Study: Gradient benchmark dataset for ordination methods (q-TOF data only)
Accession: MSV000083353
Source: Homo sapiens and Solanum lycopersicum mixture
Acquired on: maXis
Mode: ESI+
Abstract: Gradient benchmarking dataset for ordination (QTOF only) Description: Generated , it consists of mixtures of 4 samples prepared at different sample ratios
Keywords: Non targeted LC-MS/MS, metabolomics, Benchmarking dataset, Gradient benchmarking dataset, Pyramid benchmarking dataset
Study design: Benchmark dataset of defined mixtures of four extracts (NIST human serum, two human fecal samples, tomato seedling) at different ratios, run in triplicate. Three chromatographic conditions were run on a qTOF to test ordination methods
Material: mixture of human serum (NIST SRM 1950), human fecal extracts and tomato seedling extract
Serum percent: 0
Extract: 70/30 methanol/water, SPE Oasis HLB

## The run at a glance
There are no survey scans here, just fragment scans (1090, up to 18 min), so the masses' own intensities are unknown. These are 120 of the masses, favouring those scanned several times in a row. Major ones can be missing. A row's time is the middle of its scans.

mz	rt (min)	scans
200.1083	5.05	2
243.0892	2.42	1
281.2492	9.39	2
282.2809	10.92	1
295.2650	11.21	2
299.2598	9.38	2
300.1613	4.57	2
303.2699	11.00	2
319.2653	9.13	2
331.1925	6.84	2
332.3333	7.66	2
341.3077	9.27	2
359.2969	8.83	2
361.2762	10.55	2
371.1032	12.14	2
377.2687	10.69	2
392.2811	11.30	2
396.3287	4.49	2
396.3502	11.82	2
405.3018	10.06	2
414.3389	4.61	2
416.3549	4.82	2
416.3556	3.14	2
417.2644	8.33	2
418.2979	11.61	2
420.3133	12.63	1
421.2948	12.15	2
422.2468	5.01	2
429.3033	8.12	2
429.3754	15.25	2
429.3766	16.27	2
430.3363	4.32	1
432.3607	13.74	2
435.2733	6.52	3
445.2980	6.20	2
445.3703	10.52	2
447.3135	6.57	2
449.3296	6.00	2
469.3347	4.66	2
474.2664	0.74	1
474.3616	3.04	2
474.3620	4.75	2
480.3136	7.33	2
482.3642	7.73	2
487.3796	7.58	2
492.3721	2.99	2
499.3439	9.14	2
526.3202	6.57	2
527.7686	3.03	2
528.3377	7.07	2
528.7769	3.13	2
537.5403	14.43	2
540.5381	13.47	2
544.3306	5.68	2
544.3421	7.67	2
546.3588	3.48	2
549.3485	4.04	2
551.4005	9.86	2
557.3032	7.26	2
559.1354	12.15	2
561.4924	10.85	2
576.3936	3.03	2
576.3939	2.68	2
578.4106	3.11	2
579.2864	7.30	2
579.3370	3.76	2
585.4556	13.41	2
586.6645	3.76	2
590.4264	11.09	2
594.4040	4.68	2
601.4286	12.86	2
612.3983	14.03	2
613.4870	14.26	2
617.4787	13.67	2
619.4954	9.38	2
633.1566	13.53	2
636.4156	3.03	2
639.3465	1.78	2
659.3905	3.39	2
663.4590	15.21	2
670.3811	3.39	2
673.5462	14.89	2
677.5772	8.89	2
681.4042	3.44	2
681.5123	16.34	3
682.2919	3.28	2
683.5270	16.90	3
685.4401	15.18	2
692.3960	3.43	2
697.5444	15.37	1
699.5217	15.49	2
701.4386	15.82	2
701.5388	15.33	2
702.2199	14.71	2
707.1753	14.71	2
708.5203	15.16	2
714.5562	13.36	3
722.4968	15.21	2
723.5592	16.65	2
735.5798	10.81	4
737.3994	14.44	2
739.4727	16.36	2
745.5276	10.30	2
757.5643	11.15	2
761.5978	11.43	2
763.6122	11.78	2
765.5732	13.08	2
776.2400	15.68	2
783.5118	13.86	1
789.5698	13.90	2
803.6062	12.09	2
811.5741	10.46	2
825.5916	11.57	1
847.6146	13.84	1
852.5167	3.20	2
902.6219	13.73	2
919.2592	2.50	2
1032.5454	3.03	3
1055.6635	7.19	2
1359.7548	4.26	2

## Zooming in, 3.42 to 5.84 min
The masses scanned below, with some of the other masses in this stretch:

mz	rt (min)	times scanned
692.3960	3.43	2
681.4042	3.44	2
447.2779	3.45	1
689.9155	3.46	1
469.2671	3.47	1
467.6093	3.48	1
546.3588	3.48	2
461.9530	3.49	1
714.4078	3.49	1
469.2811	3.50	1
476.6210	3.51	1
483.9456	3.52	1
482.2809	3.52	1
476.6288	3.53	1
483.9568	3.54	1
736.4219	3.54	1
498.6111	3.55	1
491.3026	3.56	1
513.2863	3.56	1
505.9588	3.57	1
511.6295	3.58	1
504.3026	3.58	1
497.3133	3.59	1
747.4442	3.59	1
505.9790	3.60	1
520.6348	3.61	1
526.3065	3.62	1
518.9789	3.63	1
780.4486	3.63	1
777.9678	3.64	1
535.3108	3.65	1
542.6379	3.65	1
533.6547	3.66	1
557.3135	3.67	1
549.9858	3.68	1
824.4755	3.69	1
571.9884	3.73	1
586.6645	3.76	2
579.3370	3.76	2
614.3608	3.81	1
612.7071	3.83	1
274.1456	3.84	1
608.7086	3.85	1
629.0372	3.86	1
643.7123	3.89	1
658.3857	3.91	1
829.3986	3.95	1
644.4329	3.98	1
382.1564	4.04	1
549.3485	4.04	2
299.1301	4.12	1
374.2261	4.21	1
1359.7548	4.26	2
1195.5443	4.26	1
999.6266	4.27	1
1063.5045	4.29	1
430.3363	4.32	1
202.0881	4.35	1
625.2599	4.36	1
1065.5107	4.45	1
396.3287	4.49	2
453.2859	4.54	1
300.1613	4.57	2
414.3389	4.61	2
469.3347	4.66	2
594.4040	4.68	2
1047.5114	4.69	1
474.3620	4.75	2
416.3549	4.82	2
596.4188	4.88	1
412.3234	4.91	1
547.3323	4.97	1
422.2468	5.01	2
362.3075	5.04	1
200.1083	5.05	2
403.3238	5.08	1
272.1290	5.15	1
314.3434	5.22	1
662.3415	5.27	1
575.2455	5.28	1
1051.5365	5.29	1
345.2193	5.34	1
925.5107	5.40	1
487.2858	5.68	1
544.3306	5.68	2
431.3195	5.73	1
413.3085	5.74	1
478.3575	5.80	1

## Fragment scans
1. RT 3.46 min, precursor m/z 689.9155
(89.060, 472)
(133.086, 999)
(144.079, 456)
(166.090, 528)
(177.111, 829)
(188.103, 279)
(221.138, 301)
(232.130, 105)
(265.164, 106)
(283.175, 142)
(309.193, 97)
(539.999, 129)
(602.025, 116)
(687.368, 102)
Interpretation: Low-mass fragments fit 133.086 C6H13O3+, 89.060 C4H9O2+. Formula: undetermined. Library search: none.

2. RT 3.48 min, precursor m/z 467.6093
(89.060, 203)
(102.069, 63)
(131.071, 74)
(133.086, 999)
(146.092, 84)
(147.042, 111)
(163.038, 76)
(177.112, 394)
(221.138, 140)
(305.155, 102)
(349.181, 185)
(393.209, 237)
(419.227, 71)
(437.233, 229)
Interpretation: Low-mass fragments fit 133.086 C6H13O3+, 131.071 C6H11O3+, 89.060 C4H9O2+. Formula: undetermined. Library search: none.

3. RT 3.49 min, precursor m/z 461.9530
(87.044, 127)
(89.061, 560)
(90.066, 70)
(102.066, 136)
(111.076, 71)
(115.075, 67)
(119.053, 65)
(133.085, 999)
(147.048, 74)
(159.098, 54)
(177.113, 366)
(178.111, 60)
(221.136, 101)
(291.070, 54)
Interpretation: Low-mass fragments fit 115.075 C6H11O2+, 102.066 C3H8N3O+, 87.044 C4H7O2+. Formula: undetermined. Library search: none.

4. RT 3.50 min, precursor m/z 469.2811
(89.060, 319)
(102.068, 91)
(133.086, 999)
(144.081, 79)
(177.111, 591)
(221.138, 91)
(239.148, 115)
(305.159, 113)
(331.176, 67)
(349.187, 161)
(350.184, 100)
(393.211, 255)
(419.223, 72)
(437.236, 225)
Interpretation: Low-mass fragments fit 144.081 C10H10N+, 133.086 C6H13O3+, 89.060 C4H9O2+. Formula: undetermined. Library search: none.

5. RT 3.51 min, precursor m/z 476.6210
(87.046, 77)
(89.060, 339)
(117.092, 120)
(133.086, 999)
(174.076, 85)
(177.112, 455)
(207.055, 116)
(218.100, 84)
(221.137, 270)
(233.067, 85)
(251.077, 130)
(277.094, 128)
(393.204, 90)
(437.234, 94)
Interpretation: Low-mass fragments fit 133.086 C6H13O3+, 89.060 C4H9O2+. Formula: undetermined. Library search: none.

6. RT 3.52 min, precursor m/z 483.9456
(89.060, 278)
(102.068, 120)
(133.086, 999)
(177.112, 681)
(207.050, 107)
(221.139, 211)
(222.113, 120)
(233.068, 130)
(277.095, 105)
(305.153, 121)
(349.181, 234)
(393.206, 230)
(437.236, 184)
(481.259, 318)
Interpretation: Low-mass fragments fit 133.086 C6H13O3+. Formula: undetermined. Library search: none.

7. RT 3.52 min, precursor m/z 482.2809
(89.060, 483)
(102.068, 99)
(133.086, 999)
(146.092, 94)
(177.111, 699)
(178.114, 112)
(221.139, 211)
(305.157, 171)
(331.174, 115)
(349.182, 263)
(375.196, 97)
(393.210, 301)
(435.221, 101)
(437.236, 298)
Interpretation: Low-mass fragments fit 146.092 C5H12N3O2+, 133.086 C6H13O3+, 89.060 C4H9O2+. Formula: undetermined. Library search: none.

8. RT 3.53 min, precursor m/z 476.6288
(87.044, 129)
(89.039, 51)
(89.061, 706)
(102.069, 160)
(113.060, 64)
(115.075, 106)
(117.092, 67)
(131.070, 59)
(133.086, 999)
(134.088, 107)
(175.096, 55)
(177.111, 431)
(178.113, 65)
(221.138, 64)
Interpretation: Low-mass fragments fit 133.086 C6H13O3+, 131.070 C6H11O3+, 115.075 C6H11O2+, 113.060 C6H9O2+, 89.039 C7H5+, 87.044 C4H7O2+. Formula: undetermined. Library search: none.

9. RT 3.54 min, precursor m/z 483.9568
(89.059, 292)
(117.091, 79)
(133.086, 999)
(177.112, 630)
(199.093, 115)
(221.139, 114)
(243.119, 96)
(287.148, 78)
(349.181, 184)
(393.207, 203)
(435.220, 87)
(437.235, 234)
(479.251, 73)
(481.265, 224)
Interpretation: Low-mass fragments fit 133.086 C6H13O3+, 117.091 C6H13O2+, 89.059 C4H9O2+. Formula: undetermined. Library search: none.

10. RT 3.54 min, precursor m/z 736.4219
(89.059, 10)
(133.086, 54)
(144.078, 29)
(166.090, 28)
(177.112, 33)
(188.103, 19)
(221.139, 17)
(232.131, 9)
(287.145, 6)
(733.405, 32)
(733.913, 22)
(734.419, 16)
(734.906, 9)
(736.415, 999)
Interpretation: Low-mass fragments fit 133.086 C6H13O3+, 89.059 C4H9O2+. Formula: undetermined. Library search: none.

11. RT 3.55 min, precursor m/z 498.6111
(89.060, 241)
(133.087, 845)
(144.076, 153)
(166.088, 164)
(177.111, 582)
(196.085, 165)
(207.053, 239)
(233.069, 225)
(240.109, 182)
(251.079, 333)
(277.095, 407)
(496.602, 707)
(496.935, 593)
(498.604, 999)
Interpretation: Low-mass fragments fit 144.076 C5H10N3O2+, 89.060 C4H9O2+. Formula: undetermined. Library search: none.

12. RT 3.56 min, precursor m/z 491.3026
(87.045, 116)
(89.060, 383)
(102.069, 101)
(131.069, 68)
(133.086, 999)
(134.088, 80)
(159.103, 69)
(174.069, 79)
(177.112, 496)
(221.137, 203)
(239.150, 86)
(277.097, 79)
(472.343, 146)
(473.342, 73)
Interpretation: Low-mass fragments fit 133.086 C6H13O3+, 89.060 C4H9O2+. Formula: undetermined. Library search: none.

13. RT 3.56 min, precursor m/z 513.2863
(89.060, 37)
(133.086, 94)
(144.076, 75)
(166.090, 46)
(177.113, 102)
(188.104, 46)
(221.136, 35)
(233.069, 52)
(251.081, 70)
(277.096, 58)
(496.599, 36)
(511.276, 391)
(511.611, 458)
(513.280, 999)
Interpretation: Low-mass fragments fit 144.076 C5H10N3O2+, 133.086 C6H13O3+, 89.060 C4H9O2+. Formula: undetermined. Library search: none.

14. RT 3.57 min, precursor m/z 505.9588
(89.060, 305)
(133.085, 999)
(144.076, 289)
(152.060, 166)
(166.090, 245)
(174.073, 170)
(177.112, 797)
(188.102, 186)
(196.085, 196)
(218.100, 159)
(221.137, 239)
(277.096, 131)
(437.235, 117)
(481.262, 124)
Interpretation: Low-mass fragments fit 144.076 C5H10N3O2+, 89.060 C4H9O2+. Formula: undetermined. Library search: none.

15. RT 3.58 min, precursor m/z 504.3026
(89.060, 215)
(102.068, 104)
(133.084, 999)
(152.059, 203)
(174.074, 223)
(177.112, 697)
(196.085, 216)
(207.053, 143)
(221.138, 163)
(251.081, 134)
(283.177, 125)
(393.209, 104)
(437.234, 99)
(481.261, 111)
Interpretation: Ion formula probably C21H46NO12+. A better scan would help confirm this. Some main peaks are unassigned, so the spectrum may be mixed.

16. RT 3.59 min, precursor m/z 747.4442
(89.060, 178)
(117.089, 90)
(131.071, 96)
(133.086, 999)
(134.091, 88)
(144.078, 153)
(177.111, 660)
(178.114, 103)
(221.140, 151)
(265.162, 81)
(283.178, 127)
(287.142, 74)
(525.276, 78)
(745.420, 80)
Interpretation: Low-mass fragments fit 133.086 C6H13O3+, 89.060 C4H9O2+. Formula: undetermined. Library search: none.

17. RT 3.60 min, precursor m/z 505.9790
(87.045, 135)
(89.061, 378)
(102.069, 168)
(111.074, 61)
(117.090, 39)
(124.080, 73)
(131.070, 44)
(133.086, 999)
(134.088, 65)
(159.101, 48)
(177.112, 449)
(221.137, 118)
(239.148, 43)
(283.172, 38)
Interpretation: Low-mass fragments fit 133.086 C6H13O3+, 87.045 C4H7O2+. Formula: undetermined. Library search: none.

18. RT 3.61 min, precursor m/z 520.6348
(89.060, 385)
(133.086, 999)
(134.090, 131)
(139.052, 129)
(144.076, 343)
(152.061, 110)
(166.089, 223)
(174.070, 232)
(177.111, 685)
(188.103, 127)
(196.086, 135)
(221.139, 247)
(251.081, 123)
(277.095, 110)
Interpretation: Low-mass fragments fit 144.076 C5H10N3O2+, 133.086 C6H13O3+, 89.060 C4H9O2+. Formula: undetermined. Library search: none.

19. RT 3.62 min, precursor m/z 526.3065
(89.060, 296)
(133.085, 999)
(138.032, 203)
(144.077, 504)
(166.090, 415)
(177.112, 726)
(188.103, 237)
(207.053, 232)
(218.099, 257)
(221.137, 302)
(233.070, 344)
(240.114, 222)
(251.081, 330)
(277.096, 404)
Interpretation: Low-mass fragments fit 133.085 C6H13O3+, 89.060 C4H9O2+. Formula: undetermined. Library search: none.

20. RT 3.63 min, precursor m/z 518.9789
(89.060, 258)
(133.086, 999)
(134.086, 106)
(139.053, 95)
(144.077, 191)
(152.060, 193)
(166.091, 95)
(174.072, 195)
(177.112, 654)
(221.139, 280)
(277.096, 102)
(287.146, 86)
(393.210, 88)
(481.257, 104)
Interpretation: Low-mass fragments fit 144.077 C5H10N3O2+, 133.086 C6H13O3+, 89.060 C4H9O2+. Formula: undetermined. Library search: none.

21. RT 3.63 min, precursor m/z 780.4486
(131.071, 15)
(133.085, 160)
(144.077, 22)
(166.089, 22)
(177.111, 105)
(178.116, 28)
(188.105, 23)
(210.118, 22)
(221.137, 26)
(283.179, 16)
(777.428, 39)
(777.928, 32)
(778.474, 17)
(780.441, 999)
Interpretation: Low-mass fragments fit 131.071 C6H11O3+. Formula: undetermined. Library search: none.

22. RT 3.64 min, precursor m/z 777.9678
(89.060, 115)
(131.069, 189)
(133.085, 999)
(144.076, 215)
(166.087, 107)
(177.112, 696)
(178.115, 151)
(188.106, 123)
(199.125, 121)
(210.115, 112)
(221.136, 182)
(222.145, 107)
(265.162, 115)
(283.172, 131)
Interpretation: Low-mass fragments fit 144.076 C5H10N3O2+, 89.060 C4H9O2+. Formula: undetermined. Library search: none.

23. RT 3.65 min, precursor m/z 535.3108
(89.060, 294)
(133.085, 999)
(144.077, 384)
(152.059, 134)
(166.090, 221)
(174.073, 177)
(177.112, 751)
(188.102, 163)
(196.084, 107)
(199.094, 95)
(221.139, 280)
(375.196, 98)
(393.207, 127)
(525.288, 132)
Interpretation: Low-mass fragments fit 144.077 C5H10N3O2+, 89.060 C4H9O2+. Formula: undetermined. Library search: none.

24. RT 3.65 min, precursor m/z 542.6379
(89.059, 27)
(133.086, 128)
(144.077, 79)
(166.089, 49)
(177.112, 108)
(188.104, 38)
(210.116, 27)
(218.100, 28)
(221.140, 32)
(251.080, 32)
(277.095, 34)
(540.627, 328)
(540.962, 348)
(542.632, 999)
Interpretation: Low-mass fragments fit 133.086 C6H13O3+, 89.059 C4H9O2+. Formula: undetermined. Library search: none.

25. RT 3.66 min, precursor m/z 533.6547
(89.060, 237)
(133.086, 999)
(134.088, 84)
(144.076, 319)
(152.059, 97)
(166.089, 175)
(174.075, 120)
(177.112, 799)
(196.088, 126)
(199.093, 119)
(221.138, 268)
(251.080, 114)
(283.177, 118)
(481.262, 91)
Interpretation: Low-mass fragments fit 144.076 C5H10N3O2+, 133.086 C6H13O3+, 89.060 C4H9O2+. Formula: undetermined. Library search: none.

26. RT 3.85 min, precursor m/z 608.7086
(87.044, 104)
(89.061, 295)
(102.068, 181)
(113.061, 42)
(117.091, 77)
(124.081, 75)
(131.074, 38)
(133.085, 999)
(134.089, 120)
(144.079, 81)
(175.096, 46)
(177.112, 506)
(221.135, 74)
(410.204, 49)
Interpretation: Low-mass fragments fit 117.091 C6H13O2+, 87.044 C4H7O2+. Formula: undetermined. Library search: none.

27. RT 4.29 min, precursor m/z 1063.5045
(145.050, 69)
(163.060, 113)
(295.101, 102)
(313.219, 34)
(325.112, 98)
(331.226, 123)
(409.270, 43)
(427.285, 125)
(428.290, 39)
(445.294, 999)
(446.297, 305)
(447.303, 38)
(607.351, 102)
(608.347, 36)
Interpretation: Likely formula C50H78O24 ([M+H]+, ion C50H79O24+). (p = 0.97). Class: Steroids and steroid derivatives.
Fragment ions:
  145.050 C6H9O4+
  163.060 C6H11O5+
  295.101 C11H19O9+
  325.112 C12H21O10+
  331.226 C21H31O3+
  427.285 C27H39O4+
  445.294 C27H41O5+
  607.351 C26H55O15+

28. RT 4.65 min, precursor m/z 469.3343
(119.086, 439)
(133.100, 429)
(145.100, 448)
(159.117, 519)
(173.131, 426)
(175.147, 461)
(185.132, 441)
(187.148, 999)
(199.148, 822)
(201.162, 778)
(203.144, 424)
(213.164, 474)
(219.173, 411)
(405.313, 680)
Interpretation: The ion is C30H45O4+. (p = 1.00). Class: Prenol lipids.
Fragment ions:
  119.086 C9H11+
  133.100 C10H13+
  145.100 C11H13+
  159.117 C12H15+
  173.131 C13H17+
  175.147 C13H19+
  185.132 C14H17+
  187.148 C14H19+
  199.148 C15H19+
  213.164 C16H21+
  219.173 C15H23O+
  405.313 C29H41O+ (loss of CH2O2 + H2O)

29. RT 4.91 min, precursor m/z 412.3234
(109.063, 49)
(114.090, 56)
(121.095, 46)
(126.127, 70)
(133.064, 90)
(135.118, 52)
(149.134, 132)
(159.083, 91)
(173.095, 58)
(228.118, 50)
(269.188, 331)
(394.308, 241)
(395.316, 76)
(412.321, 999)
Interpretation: The ion is C27H42NO2+. (p = 0.99). Class: Steroids and steroid derivatives.
Fragment ions:
  126.127 C8H16N+
  133.064 C9H9O+
  173.095 C12H13O+
  269.188 C19H25O+
  394.308 C27H40NO+ (loss of H2O)
  395.316 C27H41NO+•
  412.321 C27H42NO2+ (precursor)

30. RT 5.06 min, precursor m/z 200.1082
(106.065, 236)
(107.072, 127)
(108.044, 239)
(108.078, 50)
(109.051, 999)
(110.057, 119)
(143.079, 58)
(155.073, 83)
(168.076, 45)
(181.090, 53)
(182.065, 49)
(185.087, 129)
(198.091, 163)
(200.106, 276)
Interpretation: Likely formula C13H13NO ([M+H]+, ion C13H14NO+). (p = 0.96). Class: Benzene and substituted derivatives.
Fragment ions:
  106.065 C7H8N+ (loss of C6H6O)
  107.072 C7H9N+•
  108.044 C6H6NO+ (loss of C7H8)
  109.051 C6H7NO+•
  200.106 C13H14NO+ (precursor)

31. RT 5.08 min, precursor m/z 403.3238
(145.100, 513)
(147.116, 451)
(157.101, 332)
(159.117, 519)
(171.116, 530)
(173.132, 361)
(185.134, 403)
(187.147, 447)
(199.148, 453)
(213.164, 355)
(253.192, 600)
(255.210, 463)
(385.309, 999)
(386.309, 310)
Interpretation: The ion is C26H43O3+. (p = 0.99). Class: Steroids and steroid derivatives.
Possible structures for C26H46O5 [M+H-2H2O]+ (probability):
  CC(CCC(O)CCO)C1CCC2C3C(O)CC4CC(O)CCC4(C)C3CC(O)C12C: 9%
  CC(CC(O)CCCO)C1CCC2C3C(O)CC4CC(O)CCC4(C)C3CC(O)C12C: 5%
  CC(O)C(O)CCC(C)C1CCC2C3C(O)CC4CC(O)CCC4(C)C3CC(O)C12C: 4%
  not listed: 82%
Fragment ions:
  145.100 C11H13+
  147.116 C11H15+
  157.101 C12H13+
  159.117 C12H15+
  171.116 C13H15+
  173.132 C13H17+
  199.148 C15H19+
  255.210 C19H27+
  385.309 C26H41O2+ (loss of H2O)

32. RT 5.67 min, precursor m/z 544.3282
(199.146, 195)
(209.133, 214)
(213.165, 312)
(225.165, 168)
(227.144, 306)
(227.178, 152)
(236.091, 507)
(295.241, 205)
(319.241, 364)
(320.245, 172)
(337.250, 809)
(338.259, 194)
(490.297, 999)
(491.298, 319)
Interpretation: Formula: undetermined. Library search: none.

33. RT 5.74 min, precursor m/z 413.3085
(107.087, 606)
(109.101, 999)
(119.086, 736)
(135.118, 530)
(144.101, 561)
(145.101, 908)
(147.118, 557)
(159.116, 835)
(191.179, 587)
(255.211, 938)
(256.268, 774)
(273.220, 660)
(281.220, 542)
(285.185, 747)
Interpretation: The ion is C27H41O3+.

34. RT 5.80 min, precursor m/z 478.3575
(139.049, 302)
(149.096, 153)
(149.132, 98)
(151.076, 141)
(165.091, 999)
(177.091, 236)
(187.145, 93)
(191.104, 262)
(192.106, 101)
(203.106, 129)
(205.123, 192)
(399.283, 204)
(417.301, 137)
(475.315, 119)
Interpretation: The ion is C28H48NO5+. A better scan would help confirm this. (p = 0.92).
Fragment ions:
  149.096 C10H13O+
  149.132 C11H17+
  165.091 C10H13O2+
  177.091 C11H13O2+
  203.106 C13H15O2+
  205.123 C13H17O2+
  417.301 C26H41O4+ (loss of C2H7NO)

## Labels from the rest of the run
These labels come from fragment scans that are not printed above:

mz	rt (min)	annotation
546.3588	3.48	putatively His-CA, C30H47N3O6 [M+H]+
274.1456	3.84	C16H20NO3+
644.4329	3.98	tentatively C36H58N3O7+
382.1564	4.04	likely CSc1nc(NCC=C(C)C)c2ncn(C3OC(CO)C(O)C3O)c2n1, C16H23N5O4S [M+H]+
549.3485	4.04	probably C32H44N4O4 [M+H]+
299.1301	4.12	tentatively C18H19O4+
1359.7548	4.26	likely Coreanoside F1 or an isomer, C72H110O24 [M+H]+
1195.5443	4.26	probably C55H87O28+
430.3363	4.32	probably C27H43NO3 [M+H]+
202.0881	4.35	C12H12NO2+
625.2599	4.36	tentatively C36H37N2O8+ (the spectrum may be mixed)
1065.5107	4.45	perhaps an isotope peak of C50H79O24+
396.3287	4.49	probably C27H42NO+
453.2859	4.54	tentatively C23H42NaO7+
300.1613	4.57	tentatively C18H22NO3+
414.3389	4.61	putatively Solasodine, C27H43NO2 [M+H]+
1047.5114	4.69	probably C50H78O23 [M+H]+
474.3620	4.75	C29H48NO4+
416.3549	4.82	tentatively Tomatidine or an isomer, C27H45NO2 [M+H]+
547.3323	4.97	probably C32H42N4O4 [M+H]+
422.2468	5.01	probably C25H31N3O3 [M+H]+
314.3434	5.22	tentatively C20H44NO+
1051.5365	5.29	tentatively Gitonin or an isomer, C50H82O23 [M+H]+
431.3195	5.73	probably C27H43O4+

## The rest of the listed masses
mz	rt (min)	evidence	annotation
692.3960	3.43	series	likely a PEG-type polymer or detergent, one of a series 44.026 Da apart in neutral mass
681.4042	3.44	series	likely a PEG-type polymer or detergent, one of a series 44.026 Da apart in neutral mass
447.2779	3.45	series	likely a PEG-type polymer or detergent, one of a series 44.026 Da apart in neutral mass
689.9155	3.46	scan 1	no label
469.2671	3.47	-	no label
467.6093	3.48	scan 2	no label
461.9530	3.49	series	likely a PEG-type polymer or detergent, one of a series 44.026 Da apart in neutral mass
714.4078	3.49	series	likely a PEG-type polymer or detergent, one of a series 44.026 Da apart in neutral mass
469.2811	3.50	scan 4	no label
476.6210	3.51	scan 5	no label
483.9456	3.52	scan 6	no label
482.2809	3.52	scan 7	no label
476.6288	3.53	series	likely a PEG-type polymer or detergent, one of a series 44.026 Da apart in neutral mass
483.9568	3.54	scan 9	no label
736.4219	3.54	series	likely a PEG-type polymer or detergent, one of a series 44.026 Da apart in neutral mass
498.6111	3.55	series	likely a PEG-type polymer or detergent, one of a series 44.026 Da apart in neutral mass
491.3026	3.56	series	likely a PEG-type polymer or detergent, one of a series 44.026 Da apart in neutral mass
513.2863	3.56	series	likely a PEG-type polymer or detergent, one of a series 44.026 Da apart in neutral mass
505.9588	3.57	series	likely a PEG-type polymer or detergent, one of a series 44.026 Da apart in neutral mass
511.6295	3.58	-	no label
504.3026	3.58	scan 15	tentatively C21H46NO12+ (the spectrum may be mixed), in a PEG-type series, so probably a contaminant
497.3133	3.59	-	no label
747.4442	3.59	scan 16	no label
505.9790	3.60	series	likely a PEG-type polymer or detergent, one of a series 44.026 Da apart in neutral mass
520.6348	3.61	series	likely a PEG-type polymer or detergent, one of a series 44.026 Da apart in neutral mass
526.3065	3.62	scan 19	no label
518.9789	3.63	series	likely a PEG-type polymer or detergent, one of a series 44.026 Da apart in neutral mass
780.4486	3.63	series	likely a PEG-type polymer or detergent, one of a series 44.026 Da apart in neutral mass
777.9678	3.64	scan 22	no label
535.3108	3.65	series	likely a PEG-type polymer or detergent, one of a series 44.026 Da apart in neutral mass
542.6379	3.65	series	likely a PEG-type polymer or detergent, one of a series 44.026 Da apart in neutral mass
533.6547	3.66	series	likely a PEG-type polymer or detergent, one of a series 44.026 Da apart in neutral mass
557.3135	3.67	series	likely a PEG-type polymer or detergent, one of a series 44.026 Da apart in neutral mass
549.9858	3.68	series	likely a PEG-type polymer or detergent, one of a series 44.026 Da apart in neutral mass
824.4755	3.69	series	likely a PEG-type polymer or detergent, one of a series 44.026 Da apart in neutral mass
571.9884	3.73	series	likely a PEG-type polymer or detergent, one of a series 44.026 Da apart in neutral mass
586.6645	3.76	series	likely a PEG-type polymer or detergent, one of a series 44.026 Da apart in neutral mass
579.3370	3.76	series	likely a PEG-type polymer or detergent, one of a series 44.026 Da apart in neutral mass
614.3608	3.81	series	likely a PEG-type polymer or detergent, one of a series 44.026 Da apart in neutral mass
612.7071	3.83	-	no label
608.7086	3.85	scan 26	no label
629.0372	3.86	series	likely a PEG-type polymer or detergent, one of a series 44.026 Da apart in neutral mass
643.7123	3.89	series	likely a PEG-type polymer or detergent, one of a series 44.026 Da apart in neutral mass
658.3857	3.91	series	likely a PEG-type polymer or detergent, one of a series 44.026 Da apart in neutral mass
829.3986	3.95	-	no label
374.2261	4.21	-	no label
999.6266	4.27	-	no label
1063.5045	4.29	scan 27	probably C50H78O24 [M+H]+
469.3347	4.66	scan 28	C30H45O4+
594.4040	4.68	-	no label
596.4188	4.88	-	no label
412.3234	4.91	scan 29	C27H42NO2+
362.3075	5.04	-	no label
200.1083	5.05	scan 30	probably C13H13NO [M+H]+
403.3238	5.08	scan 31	C26H43O3+
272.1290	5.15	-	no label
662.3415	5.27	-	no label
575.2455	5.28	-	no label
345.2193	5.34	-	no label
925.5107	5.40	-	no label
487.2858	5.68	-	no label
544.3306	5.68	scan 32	no label
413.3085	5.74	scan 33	probably C27H41O3+
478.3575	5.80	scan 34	probably C28H48NO5+